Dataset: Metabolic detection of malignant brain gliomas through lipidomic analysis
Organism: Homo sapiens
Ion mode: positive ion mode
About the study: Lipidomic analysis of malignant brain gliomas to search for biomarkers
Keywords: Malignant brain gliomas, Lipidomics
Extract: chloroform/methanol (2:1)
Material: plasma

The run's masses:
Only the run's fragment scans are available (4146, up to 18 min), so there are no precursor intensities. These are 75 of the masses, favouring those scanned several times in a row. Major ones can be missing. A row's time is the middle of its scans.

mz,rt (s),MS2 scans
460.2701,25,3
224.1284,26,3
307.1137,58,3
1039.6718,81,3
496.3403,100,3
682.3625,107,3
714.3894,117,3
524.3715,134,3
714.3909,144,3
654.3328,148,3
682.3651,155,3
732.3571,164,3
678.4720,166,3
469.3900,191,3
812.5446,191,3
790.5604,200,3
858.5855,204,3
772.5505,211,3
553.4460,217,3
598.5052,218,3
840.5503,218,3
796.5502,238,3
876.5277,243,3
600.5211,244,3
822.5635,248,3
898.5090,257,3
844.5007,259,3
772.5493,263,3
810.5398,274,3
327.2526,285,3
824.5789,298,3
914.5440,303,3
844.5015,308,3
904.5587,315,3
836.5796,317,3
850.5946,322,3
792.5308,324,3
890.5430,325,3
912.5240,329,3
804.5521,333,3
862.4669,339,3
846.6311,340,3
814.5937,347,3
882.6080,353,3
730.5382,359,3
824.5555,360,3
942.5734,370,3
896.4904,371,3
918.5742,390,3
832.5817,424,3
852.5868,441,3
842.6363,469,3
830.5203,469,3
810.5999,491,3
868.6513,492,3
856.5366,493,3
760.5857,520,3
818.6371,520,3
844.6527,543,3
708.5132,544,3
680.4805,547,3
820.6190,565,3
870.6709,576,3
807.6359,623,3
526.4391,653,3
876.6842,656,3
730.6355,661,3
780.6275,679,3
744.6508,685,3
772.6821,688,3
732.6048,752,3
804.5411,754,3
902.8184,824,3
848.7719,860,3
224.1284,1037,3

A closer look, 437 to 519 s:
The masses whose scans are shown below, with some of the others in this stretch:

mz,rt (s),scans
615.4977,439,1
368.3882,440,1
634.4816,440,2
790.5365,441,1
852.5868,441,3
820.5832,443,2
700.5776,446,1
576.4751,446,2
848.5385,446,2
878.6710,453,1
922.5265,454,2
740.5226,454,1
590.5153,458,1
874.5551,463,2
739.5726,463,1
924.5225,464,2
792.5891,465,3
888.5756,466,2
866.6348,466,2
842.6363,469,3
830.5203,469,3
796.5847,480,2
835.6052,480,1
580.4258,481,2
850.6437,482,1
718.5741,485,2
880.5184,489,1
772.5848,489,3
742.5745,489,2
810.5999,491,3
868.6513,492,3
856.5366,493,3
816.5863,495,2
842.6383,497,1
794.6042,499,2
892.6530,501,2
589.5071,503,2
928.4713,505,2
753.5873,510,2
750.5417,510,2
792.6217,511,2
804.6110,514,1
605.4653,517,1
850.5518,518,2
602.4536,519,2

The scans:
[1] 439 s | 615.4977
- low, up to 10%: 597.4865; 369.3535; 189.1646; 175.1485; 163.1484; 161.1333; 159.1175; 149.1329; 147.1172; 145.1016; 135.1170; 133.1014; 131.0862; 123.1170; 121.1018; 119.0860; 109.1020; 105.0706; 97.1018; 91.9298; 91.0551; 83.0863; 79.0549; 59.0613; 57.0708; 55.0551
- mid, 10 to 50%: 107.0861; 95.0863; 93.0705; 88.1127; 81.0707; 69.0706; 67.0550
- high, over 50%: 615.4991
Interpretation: Fragments: 95.0863 C7H11+, 81.0707 C6H9+. C39H67O5+; most likely C39H66O5 as [M+H]+. No structure assigned.

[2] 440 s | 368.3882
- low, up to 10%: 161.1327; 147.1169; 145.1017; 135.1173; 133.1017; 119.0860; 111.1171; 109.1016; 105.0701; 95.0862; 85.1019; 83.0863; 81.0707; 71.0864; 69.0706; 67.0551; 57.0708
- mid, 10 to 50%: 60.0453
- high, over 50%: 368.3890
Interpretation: Peaks explained: 95.0862 C7H11+, 85.1019 C6H13+, 81.0707 C6H9+, 71.0864 C5H11+, 60.0453 C2H6NO+, 57.0708 C4H9+. C24H50NO+; most likely C24H49NO as [M+H]+. No structure assigned.
Possible structures for C24H49NO [M+H]+ (probability): N-docosylacetamide, CCCCCCCCCCCCCCCCCCCCCCNC(C)=O (0.18) | none of these (0.82)

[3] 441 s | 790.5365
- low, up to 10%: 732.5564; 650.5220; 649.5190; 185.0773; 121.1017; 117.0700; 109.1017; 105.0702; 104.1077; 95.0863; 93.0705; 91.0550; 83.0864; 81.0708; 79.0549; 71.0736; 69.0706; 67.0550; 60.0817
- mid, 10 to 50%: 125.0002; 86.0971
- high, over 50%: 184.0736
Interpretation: Composition C45H77NO8P+; not identified further. Class: Glycerophospholipids.

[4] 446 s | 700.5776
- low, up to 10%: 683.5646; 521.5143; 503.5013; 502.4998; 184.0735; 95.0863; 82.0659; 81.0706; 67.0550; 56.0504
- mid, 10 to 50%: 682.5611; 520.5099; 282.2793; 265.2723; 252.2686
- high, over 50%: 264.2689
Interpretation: Fragments: 682.5611 C40H76NO7+, 520.5099 C34H66NO2+, 282.2793 C18H36NO+, 264.2689 C18H34N+. Lipid HexCer 18:1;O2/16:0 (C40H77NO8, [M+H]+), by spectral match.

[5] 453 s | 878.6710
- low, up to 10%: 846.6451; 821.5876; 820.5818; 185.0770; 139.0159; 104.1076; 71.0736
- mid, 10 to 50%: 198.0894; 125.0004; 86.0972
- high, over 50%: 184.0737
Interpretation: Peaks explained: 198.0894 C6H17NO4P+, 125.0004 C2H6O4P+, 86.0972 C5H12N+. C51H93NO8P+; most likely C51H92NO8P as [M+H]+. No structure assigned.

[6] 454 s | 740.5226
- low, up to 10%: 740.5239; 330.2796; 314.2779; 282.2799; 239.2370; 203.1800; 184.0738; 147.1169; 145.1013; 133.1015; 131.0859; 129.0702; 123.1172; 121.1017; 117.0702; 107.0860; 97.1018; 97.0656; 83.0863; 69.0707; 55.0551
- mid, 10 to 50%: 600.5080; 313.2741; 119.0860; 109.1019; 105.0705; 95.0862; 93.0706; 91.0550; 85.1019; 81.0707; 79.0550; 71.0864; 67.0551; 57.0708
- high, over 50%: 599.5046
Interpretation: Assigned ions: 599.5046 C39H67O4+, 313.2741 C19H37O3+, 95.0862 C7H11+, 91.0550 C7H7+, 81.0707 C6H9+, 71.0864 C5H11+. Composition C41H75NO8P+; not identified further. Class: Glycerophospholipids.

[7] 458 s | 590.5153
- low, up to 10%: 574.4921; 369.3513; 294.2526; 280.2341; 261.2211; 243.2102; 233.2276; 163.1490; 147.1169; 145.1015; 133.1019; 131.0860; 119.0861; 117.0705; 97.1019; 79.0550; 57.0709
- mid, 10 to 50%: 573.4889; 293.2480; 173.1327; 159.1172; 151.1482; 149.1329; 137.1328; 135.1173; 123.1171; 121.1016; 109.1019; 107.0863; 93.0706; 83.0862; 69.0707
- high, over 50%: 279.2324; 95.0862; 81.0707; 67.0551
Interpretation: C37H68NO4+; most likely C37H64O4 as [M+NH4]+. No structure assigned.

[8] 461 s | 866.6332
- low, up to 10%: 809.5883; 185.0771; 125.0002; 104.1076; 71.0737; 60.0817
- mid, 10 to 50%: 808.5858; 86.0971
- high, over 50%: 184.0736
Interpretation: Tentative composition C49H89NO9P+.

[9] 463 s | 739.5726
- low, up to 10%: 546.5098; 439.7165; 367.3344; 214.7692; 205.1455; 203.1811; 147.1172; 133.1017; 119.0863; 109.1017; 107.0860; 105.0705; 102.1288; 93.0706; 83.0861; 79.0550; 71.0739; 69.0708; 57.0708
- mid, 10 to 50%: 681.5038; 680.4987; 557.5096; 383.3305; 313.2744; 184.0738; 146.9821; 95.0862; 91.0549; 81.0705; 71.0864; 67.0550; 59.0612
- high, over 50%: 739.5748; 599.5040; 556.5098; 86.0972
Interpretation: Mass differences fit C3H9N to 680.4987. Fragments: 680.4987 C37H72NNaO6P+, 146.9821 C2H5NaO4P+, 95.0862 C7H11+, 86.0972 C5H12N+, 81.0705 C6H9+, 59.0612 C2H7N2+. Composition C40H81N2NaO6P+; not identified further. Class: Sphingolipids.

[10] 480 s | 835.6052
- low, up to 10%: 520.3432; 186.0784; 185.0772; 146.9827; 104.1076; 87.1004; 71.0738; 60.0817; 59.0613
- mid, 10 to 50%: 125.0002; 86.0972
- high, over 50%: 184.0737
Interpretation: Likely the lipid PC 40:6 (C48H84NO8P, [M+H]+). The selected precursor is its M+1 isotope peak.

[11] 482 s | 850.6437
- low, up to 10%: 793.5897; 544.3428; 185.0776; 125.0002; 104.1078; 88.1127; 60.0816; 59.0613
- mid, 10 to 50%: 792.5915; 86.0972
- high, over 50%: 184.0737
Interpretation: Small ions: 86.0972 C5H12N+, 59.0613 C2H7N2+.

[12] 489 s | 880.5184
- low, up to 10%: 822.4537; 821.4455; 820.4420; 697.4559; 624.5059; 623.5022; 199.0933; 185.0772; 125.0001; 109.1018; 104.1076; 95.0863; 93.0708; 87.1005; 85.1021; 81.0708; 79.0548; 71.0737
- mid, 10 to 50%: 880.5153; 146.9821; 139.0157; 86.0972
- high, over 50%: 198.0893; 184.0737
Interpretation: Small ions: 104.1076 C5H14NO+, 86.0972 C5H12N+.

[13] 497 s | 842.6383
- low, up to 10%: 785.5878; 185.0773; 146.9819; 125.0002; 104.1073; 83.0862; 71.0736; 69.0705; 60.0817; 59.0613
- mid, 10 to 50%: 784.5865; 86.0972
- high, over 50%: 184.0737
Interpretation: Small ions: 86.0972 C5H12N+, 59.0613 C2H7N2+.

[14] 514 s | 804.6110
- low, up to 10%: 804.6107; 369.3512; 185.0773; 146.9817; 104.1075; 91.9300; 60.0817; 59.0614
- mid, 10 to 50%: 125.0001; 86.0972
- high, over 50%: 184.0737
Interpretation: Fragment formulas: 125.0001 C2H6O4P+, 86.0972 C5H12N+. C44H87NO9P+; most likely C44H86NO9P as [M+H]+. No structure assigned.

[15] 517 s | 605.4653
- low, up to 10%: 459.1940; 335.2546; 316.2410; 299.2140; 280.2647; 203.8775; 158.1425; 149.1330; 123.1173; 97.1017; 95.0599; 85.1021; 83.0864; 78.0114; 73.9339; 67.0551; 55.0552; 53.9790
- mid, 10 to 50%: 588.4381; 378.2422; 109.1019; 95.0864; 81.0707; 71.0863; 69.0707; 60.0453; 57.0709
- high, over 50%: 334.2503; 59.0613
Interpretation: Small ions: 95.0864 C7H11+, 81.0707 C6H9+, 60.0453 C2H6NO+, 59.0613 C2H7N2+, 57.0709 C4H9+. Tentative formulas, best first: C34H61N4O5+ 0.39; C39H61N2O3+ 0.31.

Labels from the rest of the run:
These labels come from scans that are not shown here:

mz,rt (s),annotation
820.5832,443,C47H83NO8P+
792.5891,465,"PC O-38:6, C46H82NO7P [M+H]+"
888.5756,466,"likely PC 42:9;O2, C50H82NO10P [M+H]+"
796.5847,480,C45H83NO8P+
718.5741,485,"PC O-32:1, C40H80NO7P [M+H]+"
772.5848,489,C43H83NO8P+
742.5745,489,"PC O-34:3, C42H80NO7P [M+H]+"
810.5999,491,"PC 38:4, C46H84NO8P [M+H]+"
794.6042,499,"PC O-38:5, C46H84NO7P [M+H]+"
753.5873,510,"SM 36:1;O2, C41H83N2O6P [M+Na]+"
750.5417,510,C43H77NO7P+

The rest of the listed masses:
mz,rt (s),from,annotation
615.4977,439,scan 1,probably C39H66O5 [M+H]+
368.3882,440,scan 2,probably C24H49NO [M+H]+
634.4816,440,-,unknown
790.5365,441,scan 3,C45H77NO8P+
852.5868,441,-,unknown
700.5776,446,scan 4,"putatively HexCer 18:1;O2/16:0, C40H77NO8 [M+H]+"
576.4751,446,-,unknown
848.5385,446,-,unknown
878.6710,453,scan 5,probably C51H92NO8P [M+H]+
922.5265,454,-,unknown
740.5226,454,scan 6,C41H75NO8P+
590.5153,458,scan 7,probably C37H64O4 [M+NH4]+
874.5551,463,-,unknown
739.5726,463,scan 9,C40H81N2NaO6P+
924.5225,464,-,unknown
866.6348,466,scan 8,tentatively C49H89NO9P+
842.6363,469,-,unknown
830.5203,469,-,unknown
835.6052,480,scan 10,perhaps an isotope peak of C48H85NO8P+
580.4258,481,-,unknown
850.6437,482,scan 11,unknown
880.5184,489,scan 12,unknown
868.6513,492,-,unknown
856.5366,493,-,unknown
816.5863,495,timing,probably [M+Na]+ of the molecule that gives 794.6042 (PC O-38:5)
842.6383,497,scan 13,unknown
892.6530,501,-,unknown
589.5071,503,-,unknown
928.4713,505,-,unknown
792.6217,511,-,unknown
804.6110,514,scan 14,probably C44H86NO9P [M+H]+
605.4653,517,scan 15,unknown
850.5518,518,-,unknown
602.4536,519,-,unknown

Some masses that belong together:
- At 499 s, 2 masses probably come from one molecule, PC O-38:5 (C46H84NO7P): 794.6042 [M+H]+ and 816.5863 [M+Na]+.